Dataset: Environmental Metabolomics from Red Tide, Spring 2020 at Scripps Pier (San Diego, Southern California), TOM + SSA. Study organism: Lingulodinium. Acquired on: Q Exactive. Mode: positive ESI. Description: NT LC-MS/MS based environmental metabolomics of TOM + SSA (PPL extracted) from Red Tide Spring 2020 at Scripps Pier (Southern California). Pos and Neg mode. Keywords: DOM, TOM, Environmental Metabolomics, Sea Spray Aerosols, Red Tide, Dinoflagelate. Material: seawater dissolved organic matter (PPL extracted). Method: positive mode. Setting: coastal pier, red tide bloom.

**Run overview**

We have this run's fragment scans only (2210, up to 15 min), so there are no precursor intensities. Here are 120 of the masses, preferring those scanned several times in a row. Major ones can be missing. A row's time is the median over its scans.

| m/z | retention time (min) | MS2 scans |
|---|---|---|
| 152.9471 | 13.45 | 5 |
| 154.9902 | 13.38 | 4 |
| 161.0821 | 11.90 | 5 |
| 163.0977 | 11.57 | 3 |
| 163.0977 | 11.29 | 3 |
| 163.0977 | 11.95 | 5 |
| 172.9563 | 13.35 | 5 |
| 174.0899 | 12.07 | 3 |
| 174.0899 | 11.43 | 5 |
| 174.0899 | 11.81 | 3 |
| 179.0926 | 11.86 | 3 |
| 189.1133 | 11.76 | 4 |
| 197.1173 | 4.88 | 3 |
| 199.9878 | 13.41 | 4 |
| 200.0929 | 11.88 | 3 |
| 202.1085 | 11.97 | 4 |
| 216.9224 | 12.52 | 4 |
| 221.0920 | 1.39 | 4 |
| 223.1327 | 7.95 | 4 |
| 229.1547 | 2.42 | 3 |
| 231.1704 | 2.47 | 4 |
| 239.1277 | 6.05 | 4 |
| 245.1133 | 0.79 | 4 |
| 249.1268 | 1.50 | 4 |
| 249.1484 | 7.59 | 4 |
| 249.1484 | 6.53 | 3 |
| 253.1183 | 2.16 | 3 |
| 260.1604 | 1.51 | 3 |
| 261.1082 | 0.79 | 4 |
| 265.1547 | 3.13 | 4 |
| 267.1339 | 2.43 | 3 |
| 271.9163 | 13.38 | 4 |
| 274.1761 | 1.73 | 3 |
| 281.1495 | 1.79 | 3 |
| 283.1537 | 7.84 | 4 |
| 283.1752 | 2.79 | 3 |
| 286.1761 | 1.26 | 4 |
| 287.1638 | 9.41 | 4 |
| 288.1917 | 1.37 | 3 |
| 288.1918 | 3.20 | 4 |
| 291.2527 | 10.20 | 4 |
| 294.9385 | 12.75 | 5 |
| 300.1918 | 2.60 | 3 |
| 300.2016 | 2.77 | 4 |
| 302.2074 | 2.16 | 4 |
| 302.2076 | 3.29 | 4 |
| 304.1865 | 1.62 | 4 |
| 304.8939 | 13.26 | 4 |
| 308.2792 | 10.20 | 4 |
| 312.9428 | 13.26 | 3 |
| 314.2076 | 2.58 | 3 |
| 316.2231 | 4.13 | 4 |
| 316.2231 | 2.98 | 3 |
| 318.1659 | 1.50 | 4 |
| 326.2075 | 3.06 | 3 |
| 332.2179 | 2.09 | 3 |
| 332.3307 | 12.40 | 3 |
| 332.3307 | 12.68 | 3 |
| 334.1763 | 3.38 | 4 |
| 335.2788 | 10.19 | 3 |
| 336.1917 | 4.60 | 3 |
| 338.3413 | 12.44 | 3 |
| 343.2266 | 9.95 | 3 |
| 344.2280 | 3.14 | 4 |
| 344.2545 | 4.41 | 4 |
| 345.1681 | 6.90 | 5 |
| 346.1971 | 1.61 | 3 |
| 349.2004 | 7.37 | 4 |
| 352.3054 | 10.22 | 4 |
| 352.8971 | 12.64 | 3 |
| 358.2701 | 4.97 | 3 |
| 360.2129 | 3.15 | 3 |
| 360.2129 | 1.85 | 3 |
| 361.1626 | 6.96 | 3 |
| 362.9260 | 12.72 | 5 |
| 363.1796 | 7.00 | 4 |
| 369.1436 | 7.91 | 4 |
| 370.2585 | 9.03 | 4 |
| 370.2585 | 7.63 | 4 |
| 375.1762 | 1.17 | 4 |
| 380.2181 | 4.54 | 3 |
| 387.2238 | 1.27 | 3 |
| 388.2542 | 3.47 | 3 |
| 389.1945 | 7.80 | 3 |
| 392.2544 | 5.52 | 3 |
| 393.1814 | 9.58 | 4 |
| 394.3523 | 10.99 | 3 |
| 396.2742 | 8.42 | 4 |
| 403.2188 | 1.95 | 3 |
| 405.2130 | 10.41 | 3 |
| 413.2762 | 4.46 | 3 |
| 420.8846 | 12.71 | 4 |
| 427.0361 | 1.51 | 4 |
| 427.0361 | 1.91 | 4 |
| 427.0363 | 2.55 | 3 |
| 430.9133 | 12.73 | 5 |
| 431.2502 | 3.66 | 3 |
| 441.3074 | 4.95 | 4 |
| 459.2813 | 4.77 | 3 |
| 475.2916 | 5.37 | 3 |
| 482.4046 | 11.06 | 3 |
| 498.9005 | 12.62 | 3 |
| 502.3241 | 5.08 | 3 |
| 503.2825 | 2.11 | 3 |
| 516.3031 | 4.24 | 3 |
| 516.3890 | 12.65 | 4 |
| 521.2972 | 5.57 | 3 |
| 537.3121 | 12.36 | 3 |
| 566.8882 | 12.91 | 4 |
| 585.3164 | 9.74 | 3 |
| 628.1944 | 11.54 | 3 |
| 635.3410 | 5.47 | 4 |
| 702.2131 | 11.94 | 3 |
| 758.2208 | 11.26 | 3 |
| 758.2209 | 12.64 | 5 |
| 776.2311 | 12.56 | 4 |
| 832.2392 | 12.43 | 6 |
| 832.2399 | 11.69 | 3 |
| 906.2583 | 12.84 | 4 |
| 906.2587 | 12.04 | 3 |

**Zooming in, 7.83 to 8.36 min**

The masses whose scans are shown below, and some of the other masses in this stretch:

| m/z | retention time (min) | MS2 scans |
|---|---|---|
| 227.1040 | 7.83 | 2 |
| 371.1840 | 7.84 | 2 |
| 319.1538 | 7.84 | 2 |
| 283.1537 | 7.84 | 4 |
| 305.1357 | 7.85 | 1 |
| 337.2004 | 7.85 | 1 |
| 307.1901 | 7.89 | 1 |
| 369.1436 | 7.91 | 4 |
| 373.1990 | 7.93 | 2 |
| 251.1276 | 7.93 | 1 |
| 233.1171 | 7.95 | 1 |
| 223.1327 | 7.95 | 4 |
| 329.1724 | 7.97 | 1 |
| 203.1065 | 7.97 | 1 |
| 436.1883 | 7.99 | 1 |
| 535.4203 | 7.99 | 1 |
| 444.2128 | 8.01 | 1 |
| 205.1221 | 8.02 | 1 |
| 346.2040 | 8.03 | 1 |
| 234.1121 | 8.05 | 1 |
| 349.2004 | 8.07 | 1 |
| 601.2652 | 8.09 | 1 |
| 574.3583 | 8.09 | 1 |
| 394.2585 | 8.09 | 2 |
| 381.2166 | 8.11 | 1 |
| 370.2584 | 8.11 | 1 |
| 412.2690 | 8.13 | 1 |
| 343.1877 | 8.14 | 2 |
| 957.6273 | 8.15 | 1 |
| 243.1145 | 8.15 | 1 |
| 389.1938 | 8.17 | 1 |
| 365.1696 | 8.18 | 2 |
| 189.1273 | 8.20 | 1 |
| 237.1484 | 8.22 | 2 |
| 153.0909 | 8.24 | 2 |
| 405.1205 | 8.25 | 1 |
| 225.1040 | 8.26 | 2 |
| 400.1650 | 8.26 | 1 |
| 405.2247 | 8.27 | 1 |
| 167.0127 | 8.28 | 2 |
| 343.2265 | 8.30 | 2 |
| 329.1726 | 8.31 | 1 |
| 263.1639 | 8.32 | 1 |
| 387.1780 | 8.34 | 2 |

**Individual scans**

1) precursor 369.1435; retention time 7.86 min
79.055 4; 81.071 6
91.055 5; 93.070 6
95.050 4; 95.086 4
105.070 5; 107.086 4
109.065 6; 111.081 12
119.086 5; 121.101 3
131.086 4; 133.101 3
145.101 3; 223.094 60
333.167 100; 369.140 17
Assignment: Losses from the precursor: HCl to 333.167. Small ions: 111.081 C7H11O+, 109.065 C7H9O+, 93.070 C7H9+, 81.071 C6H9+. Formula: undetermined. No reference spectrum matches.

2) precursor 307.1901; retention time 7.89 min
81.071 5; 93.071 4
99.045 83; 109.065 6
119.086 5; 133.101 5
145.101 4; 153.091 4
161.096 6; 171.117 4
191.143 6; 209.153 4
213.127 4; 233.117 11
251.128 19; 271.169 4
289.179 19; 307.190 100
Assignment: Ion formula C18H27O4+; adduct and structure open. (p = 0.99).
Annotated peaks:
  m/z 307.190 C18H27O4+ (precursor)
  m/z 289.179 C18H25O3+ loss of H2O
  m/z 271.169 C18H23O2+ loss of 2 H2O
  m/z 251.128 C14H19O4+ loss of C4H8
  m/z 233.117 C14H17O3+ loss of C4H10O
  m/z 213.127 C15H17O+
  m/z 209.153 C13H21O2+ loss of C5H6O2
  m/z 191.143 C13H19O+
  m/z 171.117 C13H15+
  m/z 161.096 C11H13O+
  m/z 153.091 C9H13O2+
  m/z 145.101 C11H13+
  m/z 133.101 C10H13+
  m/z 119.086 C9H11+
  m/z 109.065 C7H9O+
  m/z 99.045 C5H7O2+
  m/z 93.071 C7H9+
  m/z 81.071 C6H9+

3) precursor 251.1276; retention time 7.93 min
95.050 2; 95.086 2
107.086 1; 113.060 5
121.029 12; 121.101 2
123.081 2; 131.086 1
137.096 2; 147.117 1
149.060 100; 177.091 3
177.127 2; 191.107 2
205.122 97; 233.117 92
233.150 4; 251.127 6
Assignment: Ion formula C14H19O4+; adduct and structure open. (p = 1.00). Class: Organooxygen compounds.
Annotated peaks:
  m/z 251.127 C14H19O4+ (precursor)
  m/z 233.117 C14H17O3+ loss of H2O
  m/z 205.122 C13H17O2+ loss of CH2O2
  m/z 149.060 C9H9O2+
  m/z 121.029 C7H5O2+
  m/z 113.060 C6H9O2+

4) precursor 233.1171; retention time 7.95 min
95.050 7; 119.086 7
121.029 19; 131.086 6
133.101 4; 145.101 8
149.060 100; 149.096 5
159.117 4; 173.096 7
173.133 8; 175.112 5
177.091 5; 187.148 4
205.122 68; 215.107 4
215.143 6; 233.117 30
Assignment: Ion formula C14H17O3+; adduct and structure open. (p = 1.00). Class: Organooxygen compounds.
Annotated peaks:
  m/z 233.117 C14H17O3+ (precursor)
  m/z 215.107 C14H15O2+ loss of H2O
  m/z 205.122 C13H17O2+ loss of CO
  m/z 177.091 C11H13O2+ loss of C3H4O
  m/z 175.112 C12H15O+ loss of C2H2O2
  m/z 173.096 C12H13O+ loss of C2H4O2
  m/z 159.117 C12H15+ loss of C2H2O3
  m/z 149.096 C10H13O+ loss of C4H4O2
  m/z 149.060 C9H9O2+ loss of C5H8O
  m/z 145.101 C11H13+ loss of C3H4O3
  m/z 133.101 C10H13+
  m/z 131.086 C10H11+
  m/z 121.029 C7H5O2+
  m/z 119.086 C9H11+
  m/z 95.050 C6H7O+

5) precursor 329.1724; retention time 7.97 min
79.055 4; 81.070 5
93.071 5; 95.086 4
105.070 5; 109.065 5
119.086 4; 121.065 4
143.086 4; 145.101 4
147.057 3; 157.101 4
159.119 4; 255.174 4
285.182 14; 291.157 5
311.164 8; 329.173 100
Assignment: Losses from the precursor: CO2 to 285.182. Small ions: 157.101 C12H13+, 145.101 C11H13+, 143.086 C11H11+, 121.065 C8H9O+, 119.086 C9H11+, 109.065 C7H9O+, 105.070 C8H9+, 95.086 C7H11+, 93.071 C7H9+, 81.070 C6H9+, 79.055 C6H7+. Formula: undetermined. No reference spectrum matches.

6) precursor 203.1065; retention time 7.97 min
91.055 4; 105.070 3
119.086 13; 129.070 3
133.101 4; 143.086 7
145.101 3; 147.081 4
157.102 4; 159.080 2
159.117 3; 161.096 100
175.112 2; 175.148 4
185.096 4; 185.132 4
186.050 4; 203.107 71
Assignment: Ion formula C13H15O2+; adduct and structure open. (p = 1.00).
Annotated peaks:
  m/z 203.107 C13H15O2+ (precursor)
  m/z 161.096 C11H13O+ loss of C2H2O
  m/z 157.102 C12H13+ loss of CH2O2
  m/z 143.086 C11H11+ loss of C2H4O2
  m/z 133.101 C10H13+ loss of C3H2O2
  m/z 119.086 C9H11+ loss of C4H4O2

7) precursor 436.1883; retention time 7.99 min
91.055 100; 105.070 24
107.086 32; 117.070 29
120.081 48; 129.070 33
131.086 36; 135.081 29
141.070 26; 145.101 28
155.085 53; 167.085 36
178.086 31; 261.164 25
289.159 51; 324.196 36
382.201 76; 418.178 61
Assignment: Losses from the precursor: H2O to 418.178. Small ions: 155.085 C12H11+, 145.101 C11H13+, 141.070 C11H9+, 135.081 C9H11O+, 131.086 C10H11+, 129.070 C10H9+, 120.081 C8H10N+, 117.070 C9H9+, 107.086 C8H11+, 105.070 C8H9+, 91.055 C7H7+. Formula candidates: C23H31ClNO5+ 0.25. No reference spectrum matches.

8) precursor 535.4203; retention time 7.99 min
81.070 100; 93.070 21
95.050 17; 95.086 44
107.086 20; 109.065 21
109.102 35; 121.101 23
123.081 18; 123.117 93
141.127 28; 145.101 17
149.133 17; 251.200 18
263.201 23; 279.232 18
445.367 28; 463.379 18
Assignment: Formula candidates: C29H59O8+ 0.79. If right, neutral C29H58O8, [M+H]+. Assuming C29H59O8+: peaks explained: 463.379 C29H51O4+, 445.367 C29H49O3+, 279.232 C18H31O2+, 263.201 C17H27O2+, 251.200 C16H27O2+, 149.133 C11H17+, 145.101 C11H13+, 141.127 C9H17O+, 123.117 C9H15+, 123.081 C8H11O+, 121.101 C9H13+, 109.102 C8H13+, 109.065 C7H9O+, 107.086 C8H11+, 95.086 C7H11+, 95.050 C6H7O+, 93.070 C7H9+, 81.070 C6H9+. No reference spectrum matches.

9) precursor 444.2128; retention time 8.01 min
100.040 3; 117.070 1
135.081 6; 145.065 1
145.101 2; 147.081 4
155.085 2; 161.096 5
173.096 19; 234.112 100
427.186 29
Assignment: Ion formula C23H30N3O6+; adduct and structure open. (p = 1.00). Class: Benzene and substituted derivatives.
Annotated peaks:
  m/z 427.186 C23H27N2O6+ loss of NH3
  m/z 234.112 C13H16NO3+
  m/z 173.096 C12H13O+
  m/z 161.096 C11H13O+
  m/z 135.081 C9H11O+

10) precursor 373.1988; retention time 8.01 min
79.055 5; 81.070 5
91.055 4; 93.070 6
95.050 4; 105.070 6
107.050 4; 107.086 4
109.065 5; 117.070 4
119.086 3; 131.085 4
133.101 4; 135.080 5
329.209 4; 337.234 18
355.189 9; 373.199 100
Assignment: Losses from the precursor: H2O to 355.189, CO2 to 329.209. Small ions: 133.101 C10H13+, 131.085 C10H11+, 119.086 C9H11+, 117.070 C9H9+, 109.065 C7H9O+, 107.086 C8H11+, 107.050 C7H7O+, 105.070 C8H9+, 95.050 C6H7O+, 93.070 C7H9+, 91.055 C7H7+, 81.070 C6H9+, 79.055 C6H7+. Formula: undetermined. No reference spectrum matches.

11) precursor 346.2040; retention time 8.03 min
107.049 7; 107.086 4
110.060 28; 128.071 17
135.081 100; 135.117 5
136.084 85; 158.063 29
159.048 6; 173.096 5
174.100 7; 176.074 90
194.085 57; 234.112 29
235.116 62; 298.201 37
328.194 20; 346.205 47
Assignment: Ion formula probably C17H32NO4S+. This scan alone may not settle the call. (p = 0.85).
Annotated peaks:
  m/z 346.205 C17H32NO4S+ (precursor)
  m/z 328.194 C17H30NO3S+ loss of H2O
  m/z 298.201 C16H28NO4+ loss of CH4S
  m/z 235.116 C14H19OS+
  m/z 194.085 C7H16NO3S+
  m/z 176.074 C7H14NO2S+
  m/z 173.096 C12H13O+
  m/z 159.048 C7H11O2S+
  m/z 158.063 C7H12NOS+
  m/z 135.117 C10H15+
  m/z 135.081 C9H11O+
  m/z 128.071 C6H10NO2+
  m/z 110.060 C6H8NO+
  m/z 107.049 C7H7O+

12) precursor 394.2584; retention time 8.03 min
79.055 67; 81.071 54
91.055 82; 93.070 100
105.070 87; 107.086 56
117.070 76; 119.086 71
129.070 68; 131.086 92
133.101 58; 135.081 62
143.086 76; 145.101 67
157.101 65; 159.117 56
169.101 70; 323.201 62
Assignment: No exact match. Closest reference: Iloprost, CC#CCC(C)C(O)C=CC1C(O)CC2CC(=CCCCC(=O)O)CC21 ([M+NH4]+ 378.2639), shifted by +15.9949 (+O). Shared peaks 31, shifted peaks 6. Ion C22H36NO5+, neutral C22H32O5. Likely change: an extra oxygen (hydroxylated or oxidized form). The formula is firmer than the structure.
Annotated peaks:
  m/z 323.201 C22H27O2+
  m/z 169.101 C13H13+
  m/z 159.117 C12H15+
  m/z 157.101 C12H13+
  m/z 145.101 C11H13+
  m/z 143.086 C11H11+
  m/z 135.081 C9H11O+
  m/z 133.101 C10H13+
  m/z 131.086 C10H11+
  m/z 129.070 C10H9+
  m/z 119.086 C9H11+
  m/z 117.070 C9H9+
  m/z 107.086 C8H11+
  m/z 105.070 C8H9+
  m/z 93.070 C7H9+
  m/z 91.055 C7H7+
  m/z 81.071 C6H9+
  m/z 79.055 C6H7+

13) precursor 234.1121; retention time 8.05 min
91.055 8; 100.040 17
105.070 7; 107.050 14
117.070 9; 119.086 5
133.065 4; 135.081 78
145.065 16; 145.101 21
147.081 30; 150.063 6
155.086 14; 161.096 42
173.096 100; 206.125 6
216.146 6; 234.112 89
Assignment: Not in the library, but it fragments like Metaxalone (Cc1cc(C)cc(OCC2CNC(=O)O2)c1) offset by +12.0000 = +C. (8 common, 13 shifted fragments) So [M+H]+ of C13H15NO3. The formula is firmer than the structure.
Annotated peaks:
  m/z 234.112 C13H16NO3+ (precursor)
  m/z 173.096 C12H13O+ loss of CH3NO2
  m/z 161.096 C11H13O+ loss of C2H3NO2
  m/z 155.086 C12H11+ loss of CH5NO3
  m/z 147.081 C10H11O+ loss of C3H5NO2
  m/z 145.101 C11H13+ loss of C2H3NO3
  m/z 145.065 C10H9O+ loss of C3H7NO2
  m/z 135.081 C9H11O+ loss of C4H5NO2
  m/z 119.086 C9H11+
  m/z 117.070 C9H9+
  m/z 107.050 C7H7O+
  m/z 105.070 C8H9+
  m/z 100.040 C4H6NO2+
  m/z 91.055 C7H7+

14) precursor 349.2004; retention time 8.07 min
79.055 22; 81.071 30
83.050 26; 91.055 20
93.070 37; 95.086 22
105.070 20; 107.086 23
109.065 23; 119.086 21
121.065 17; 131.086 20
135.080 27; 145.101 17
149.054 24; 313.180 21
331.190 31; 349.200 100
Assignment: C20H29O5+; most likely C20H28O5 as [M+H]+. No structure assigned. (p = 0.82).
Annotated peaks:
  m/z 349.200 C20H29O5+ (precursor)
  m/z 331.190 C20H27O4+ loss of H2O
  m/z 313.180 C20H25O3+ loss of 2 H2O
  m/z 145.101 C11H13+
  m/z 135.080 C9H11O+
  m/z 131.086 C10H11+
  m/z 121.065 C8H9O+
  m/z 119.086 C9H11+
  m/z 109.065 C7H9O+
  m/z 107.086 C8H11+
  m/z 105.070 C8H9+
  m/z 95.086 C7H11+
  m/z 93.070 C7H9+
  m/z 91.055 C7H7+
  m/z 83.050 C5H7O+
  m/z 81.071 C6H9+
  m/z 79.055 C6H7+

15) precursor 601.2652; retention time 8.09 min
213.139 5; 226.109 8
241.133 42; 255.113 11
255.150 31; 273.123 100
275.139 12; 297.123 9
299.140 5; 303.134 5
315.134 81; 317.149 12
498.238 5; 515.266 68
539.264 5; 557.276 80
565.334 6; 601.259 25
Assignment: C33H37N4O7+; most likely C33H36N4O7 as [M+H]+. No structure assigned. (p = 0.98). Class: Tetrapyrroles and derivatives.
Annotated peaks:
  m/z 557.276 C32H37N4O5+ loss of CO2
  m/z 515.266 C30H35N4O4+ loss of C3H2O3
  m/z 317.149 C17H21N2O4+
  m/z 315.134 C17H19N2O4+
  m/z 303.134 C16H19N2O4+
  m/z 299.140 C17H19N2O3+
  m/z 297.123 C17H17N2O3+
  m/z 275.139 C15H19N2O3+
  m/z 273.123 C15H17N2O3+
  m/z 255.150 C16H19N2O+
  m/z 255.113 C15H15N2O2+
  m/z 241.133 C15H17N2O+
  m/z 213.139 C14H17N2+

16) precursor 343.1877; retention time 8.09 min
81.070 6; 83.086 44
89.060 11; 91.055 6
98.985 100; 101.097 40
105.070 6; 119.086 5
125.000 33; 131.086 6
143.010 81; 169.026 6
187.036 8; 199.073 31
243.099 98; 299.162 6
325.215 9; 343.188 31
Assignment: [M+H]+ of C14H31O7P; best candidate, uncertain: bis(2-butoxyethyl) 2-hydroxyethyl phosphate, CCCCOCCOP(=O)(OCCO)OCCOCCCC. (p = 0.62). Class: Organic phosphoric acids and derivatives.
Annotated peaks:
  m/z 343.188 C14H32O7P+ (precursor)
  m/z 299.162 C12H28O6P+ loss of C2H4O
  m/z 243.099 C8H20O6P+
  m/z 199.073 C6H16O5P+
  m/z 187.036 C4H12O6P+
  m/z 169.026 C4H10O5P+
  m/z 143.010 C2H8O5P+
  m/z 131.086 C10H11+
  m/z 125.000 C2H6O4P+
  m/z 119.086 C9H11+
  m/z 105.070 C8H9+
  m/z 101.097 C6H13O+
  m/z 98.985 H4O4P+
  m/z 91.055 C7H7+
  m/z 89.060 C4H9O2+
  m/z 83.086 C6H11+
  m/z 81.070 C6H9+
Candidates for C14H31O7P [M+H]+, with the chance of each:
  bis(2-butoxyethyl) 2-hydroxyethyl phosphate, CCCCOCCOP(=O)(OCCO)OCCOCCCC 0.62
  CCCCOCCOCCOP(=O)(O)OCCOCCCC (in silico) 0.05
  not listed 0.33

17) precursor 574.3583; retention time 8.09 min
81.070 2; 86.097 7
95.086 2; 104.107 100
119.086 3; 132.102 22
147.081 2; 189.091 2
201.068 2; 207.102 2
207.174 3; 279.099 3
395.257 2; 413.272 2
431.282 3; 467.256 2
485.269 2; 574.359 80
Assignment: Small ions: 132.102 C6H14NO2+, 104.107 C5H14NO+, 86.097 C5H12N+. Formula: undetermined. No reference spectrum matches.

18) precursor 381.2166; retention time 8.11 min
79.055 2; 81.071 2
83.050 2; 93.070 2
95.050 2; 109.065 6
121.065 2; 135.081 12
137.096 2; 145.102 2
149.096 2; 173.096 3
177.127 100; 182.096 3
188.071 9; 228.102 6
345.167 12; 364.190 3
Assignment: C23H29N2O3+; most likely C23H28N2O3 as [M+H]+. No structure assigned. (p = 0.79).
Annotated peaks:
  m/z 228.102 C14H14NO2+
  m/z 188.071 C11H10NO2+
  m/z 177.127 C12H17O+
  m/z 135.081 C9H11O+
  m/z 109.065 C7H9O+

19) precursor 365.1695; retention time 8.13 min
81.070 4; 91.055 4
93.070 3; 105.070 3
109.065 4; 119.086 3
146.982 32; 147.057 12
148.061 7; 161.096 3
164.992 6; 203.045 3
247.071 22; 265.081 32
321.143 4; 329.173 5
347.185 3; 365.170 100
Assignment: Comes out with scan 16, and together they fit one molecule, C14H31O7P, as [M+H]+ there and [M+Na]+ here. The ion is then C14H31NaO7P+.
Annotated peaks:
  m/z 365.170 C14H31NaO7P+ (precursor)
  m/z 329.173 C13H30O7P+ loss of CHNa
  m/z 321.143 C12H27NaO6P+ loss of C2H4O
  m/z 265.081 C8H19NaO6P+
  m/z 247.071 C8H17NaO5P+
  m/z 203.045 C6H13NaO4P+
  m/z 164.992 C2H7NaO5P+
  m/z 161.096 C11H13O+
  m/z 146.982 C2H5NaO4P+
  m/z 119.086 C9H11+
  m/z 109.065 C7H9O+
  m/z 105.070 C8H9+
  m/z 93.070 C7H9+
  m/z 91.055 C7H7+
  m/z 81.070 C6H9+
Candidates for C14H31O7P [M+Na]+, with the chance of each:
  bis(2-butoxyethyl) 2-hydroxyethyl phosphate, CCCCOCCOP(=O)(OCCO)OCCOCCCC 0.47
  not listed 0.53

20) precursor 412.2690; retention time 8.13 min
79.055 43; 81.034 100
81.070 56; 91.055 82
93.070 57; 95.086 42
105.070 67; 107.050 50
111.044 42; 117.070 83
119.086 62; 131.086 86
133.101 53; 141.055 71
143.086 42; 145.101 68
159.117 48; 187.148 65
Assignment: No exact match. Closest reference: Limaprost, CCCCC(C)CC(O)C=CC1C(O)CC(=O)C1CCCCC=CC(=O)O ([M+NH4]+ 398.2901), shifted by +13.9793 (+O -H2). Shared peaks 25, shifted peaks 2. Formula C22H34O6, [M+NH4]+. The link is tentative.
Annotated peaks:
  m/z 159.117 C12H15+
  m/z 145.101 C11H13+
  m/z 143.086 C11H11+
  m/z 133.101 C10H13+
  m/z 131.086 C10H11+
  m/z 119.086 C9H11+
  m/z 117.070 C9H9+
  m/z 107.050 C7H7O+
  m/z 105.070 C8H9+
  m/z 95.086 C7H11+
  m/z 93.070 C7H9+
  m/z 91.055 C7H7+
  m/z 81.070 C6H9+
  m/z 81.034 C5H5O+
  m/z 79.055 C6H7+

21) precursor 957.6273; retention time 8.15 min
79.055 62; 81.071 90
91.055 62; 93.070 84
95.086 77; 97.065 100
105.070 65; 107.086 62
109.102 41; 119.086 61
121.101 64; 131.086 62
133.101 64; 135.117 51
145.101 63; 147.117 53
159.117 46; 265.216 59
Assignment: Small ions: 159.117 C12H15+, 147.117 C11H15+, 145.101 C11H13+, 135.117 C10H15+, 133.101 C10H13+, 131.086 C10H11+, 121.101 C9H13+, 119.086 C9H11+, 109.102 C8H13+, 107.086 C8H11+, 105.070 C8H9+, 97.065 C6H9O+, 95.086 C7H11+, 93.070 C7H9+, 91.055 C7H7+, 81.071 C6H9+, 79.055 C6H7+. Formula: undetermined. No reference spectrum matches.

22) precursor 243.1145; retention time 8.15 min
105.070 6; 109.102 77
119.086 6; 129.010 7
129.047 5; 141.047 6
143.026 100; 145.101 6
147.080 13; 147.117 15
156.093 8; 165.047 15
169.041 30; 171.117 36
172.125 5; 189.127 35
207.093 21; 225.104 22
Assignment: C13H20ClO2+; most likely C13H19ClO2 as [M+H]+. No structure assigned. (p = 0.87).
Annotated peaks:
  m/z 225.104 C13H18ClO+ loss of H2O
  m/z 207.093 C13H16Cl+ loss of 2 H2O
  m/z 189.127 C13H17O+
  m/z 171.117 C13H15+
  m/z 169.041 C9H10ClO+ loss of C4H10O
  m/z 165.047 C10H10Cl+
  m/z 147.117 C11H15+ loss of C2H5ClO2
  m/z 147.080 C10H11O+
  m/z 145.101 C11H13+
  m/z 143.026 C7H8ClO+
  m/z 141.047 C8H10Cl+
  m/z 129.047 C7H10Cl+
  m/z 129.010 C6H6ClO+
  m/z 119.086 C9H11+
  m/z 109.102 C8H13+
  m/z 105.070 C8H9+

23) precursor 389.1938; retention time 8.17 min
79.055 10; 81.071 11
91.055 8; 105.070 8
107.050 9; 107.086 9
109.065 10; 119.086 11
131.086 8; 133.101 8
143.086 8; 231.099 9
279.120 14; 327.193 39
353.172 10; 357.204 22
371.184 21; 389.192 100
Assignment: Losses from the precursor: H2O to 371.184. Formula candidates: C20H30NaO6+ 0.66. If right, neutral C20H30O6, [M+Na]+. Assuming C20H30NaO6+: assigned product ions: 371.184 C20H28NaO5+, 327.193 C19H28NaO3+, 279.120 C13H20NaO5+, 231.099 C12H16NaO3+, 143.086 C11H11+, 133.101 C10H13+, 131.086 C10H11+, 119.086 C9H11+, 109.065 C7H9O+, 107.086 C8H11+, 107.050 C7H7O+, 105.070 C8H9+, 91.055 C7H7+, 81.071 C6H9+, 79.055 C6H7+. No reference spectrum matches.

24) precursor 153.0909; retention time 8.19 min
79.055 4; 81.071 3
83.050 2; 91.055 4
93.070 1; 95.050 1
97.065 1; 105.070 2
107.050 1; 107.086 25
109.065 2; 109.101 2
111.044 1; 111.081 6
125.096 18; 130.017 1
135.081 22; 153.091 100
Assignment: Ion formula C9H13O2+; adduct and structure open. (p = 1.00).
Annotated peaks:
  m/z 153.091 C9H13O2+ (precursor)
  m/z 135.081 C9H11O+ loss of H2O
  m/z 125.096 C8H13O+ loss of CO
  m/z 111.081 C7H11O+ loss of C2H2O
  m/z 109.101 C8H13+ loss of CO2
  m/z 109.065 C7H9O+ loss of C2H4O
  m/z 107.086 C8H11+ loss of CH2O2
  m/z 105.070 C8H9+ loss of CH4O2
  m/z 97.065 C6H9O+ loss of C3H4O
  m/z 93.070 C7H9+ loss of C2H4O2
  m/z 91.055 C7H7+ loss of C2H6O2
  m/z 83.050 C5H7O+ loss of C4H6O
  m/z 81.071 C6H9+ loss of C3H4O2
  m/z 79.055 C6H7+ loss of C3H6O2

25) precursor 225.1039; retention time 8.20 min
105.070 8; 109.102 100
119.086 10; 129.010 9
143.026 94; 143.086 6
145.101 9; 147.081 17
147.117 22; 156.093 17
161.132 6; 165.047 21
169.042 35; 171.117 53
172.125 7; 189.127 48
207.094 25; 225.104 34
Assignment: C13H18ClO+; most likely C13H17ClO as [M+H]+. No structure assigned. (p = 0.79).
Annotated peaks:
  m/z 225.104 C13H18ClO+ (precursor)
  m/z 207.094 C13H16Cl+ loss of H2O
  m/z 189.127 C13H17O+ loss of HCl
  m/z 171.117 C13H15+
  m/z 169.042 C9H10ClO+ loss of C4H8
  m/z 165.047 C10H10Cl+ loss of C3H8O
  m/z 161.132 C12H17+ loss of CHClO
  m/z 147.117 C11H15+ loss of C2H3ClO
  m/z 147.081 C10H11O+ loss of C3H7Cl
  m/z 145.101 C11H13+ loss of C2H5ClO
  m/z 143.086 C11H11+
  m/z 143.026 C7H8ClO+ loss of C6H10
  m/z 129.010 C6H6ClO+ loss of C7H12
  m/z 119.086 C9H11+
  m/z 109.102 C8H13+
  m/z 105.070 C8H9+

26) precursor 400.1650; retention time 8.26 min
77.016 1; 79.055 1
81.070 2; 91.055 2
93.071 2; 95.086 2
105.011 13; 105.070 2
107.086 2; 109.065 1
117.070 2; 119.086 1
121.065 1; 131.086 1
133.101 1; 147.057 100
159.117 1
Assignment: Formula candidates: C15H32NO7P2+ 0.86. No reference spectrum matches.

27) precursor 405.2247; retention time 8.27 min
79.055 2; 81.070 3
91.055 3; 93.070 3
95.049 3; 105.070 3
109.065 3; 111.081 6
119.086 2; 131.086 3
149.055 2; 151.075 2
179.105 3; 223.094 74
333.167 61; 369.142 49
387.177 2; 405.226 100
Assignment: C21H34NaO6+; most likely C21H34O6 as [M+Na]+. No structure assigned. (p = 0.77).
Annotated peaks:
  m/z 405.226 C21H34NaO6+ (precursor)
  m/z 333.167 C17H26NaO5+ loss of C4H8O
  m/z 223.094 C10H16NaO4+
  m/z 111.081 C7H11O+
  m/z 109.065 C7H9O+
  m/z 105.070 C8H9+
  m/z 81.070 C6H9+

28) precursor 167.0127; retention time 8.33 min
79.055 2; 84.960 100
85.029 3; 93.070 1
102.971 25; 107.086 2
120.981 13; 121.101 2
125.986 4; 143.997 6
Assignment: Reads as inorganic or metal-containing ion. (p = 0.80)

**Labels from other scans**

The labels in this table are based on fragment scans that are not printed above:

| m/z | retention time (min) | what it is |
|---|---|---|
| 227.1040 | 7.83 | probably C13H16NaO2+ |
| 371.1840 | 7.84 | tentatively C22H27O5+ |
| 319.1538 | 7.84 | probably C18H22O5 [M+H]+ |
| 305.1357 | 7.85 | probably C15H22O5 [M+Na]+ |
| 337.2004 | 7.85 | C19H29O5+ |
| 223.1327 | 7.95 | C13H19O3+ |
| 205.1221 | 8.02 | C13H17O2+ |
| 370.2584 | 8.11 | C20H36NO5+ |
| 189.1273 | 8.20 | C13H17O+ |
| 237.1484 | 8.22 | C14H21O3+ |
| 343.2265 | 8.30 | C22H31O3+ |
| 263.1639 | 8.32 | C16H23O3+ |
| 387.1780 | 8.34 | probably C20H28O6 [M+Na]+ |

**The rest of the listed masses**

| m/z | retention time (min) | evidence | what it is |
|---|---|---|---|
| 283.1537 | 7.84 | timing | probably [M+H]+ of the molecule that gives 305.1357 (C15H22O5) |
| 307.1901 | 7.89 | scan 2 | C18H27O4+ |
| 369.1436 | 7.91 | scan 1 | unknown |
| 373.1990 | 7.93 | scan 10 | unknown |
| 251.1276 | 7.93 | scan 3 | C14H19O4+ |
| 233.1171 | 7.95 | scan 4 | C14H17O3+ |
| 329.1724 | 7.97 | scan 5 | unknown |
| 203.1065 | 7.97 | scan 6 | C13H15O2+ |
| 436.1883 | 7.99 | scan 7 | unknown |
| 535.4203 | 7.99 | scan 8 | unknown |
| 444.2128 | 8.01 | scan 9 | C23H30N3O6+ |
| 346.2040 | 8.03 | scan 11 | tentatively C17H32NO4S+ |
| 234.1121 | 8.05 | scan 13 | probably C13H15NO3 [M+H]+ |
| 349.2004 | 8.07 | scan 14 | probably C20H28O5 [M+H]+ |
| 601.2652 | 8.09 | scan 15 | probably C33H36N4O7 [M+H]+ |
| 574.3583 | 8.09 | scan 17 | unknown |
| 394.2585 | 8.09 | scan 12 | probably C22H32O5 [M+NH4]+ |
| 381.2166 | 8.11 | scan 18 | probably C23H28N2O3 [M+H]+ |
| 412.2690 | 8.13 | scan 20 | probably C22H34O6 [M+NH4]+ |
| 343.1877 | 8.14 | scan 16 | tentatively bis(2-butoxyethyl) 2-hydroxyethyl phosphate, C14H31O7P [M+H]+, usually a lab contaminant |
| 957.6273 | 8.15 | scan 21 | unknown |
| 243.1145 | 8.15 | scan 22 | probably C13H19ClO2 [M+H]+ |
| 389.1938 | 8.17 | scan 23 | unknown |
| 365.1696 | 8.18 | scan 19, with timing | probably [M+Na]+ of the molecule that gives 343.1877 (tentatively bis(2-butoxyethyl) 2-hydroxyethyl phosphate), usually a lab contaminant |
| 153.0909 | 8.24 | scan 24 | C9H13O2+ |
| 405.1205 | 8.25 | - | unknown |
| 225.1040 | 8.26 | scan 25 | probably C13H17ClO [M+H]+ |
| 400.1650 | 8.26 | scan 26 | unknown |
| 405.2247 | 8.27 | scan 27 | probably C21H34O6 [M+Na]+ |
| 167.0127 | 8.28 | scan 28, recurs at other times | probably an inorganic or metal-containing ion (perhaps background, or a peak's tail) |
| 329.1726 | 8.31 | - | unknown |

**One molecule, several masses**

- At 7.85 min, 2 masses probably come from one molecule, C15H22O5: 305.1357 [M+Na]+ and 283.1537 [M+H]+.
- At 8.14 min, 2 masses probably come from one molecule, tentatively bis(2-butoxyethyl) 2-hydroxyethyl phosphate (C14H31O7P), usually a lab contaminant: 343.1877 [M+H]+ and 365.1696 [M+Na]+.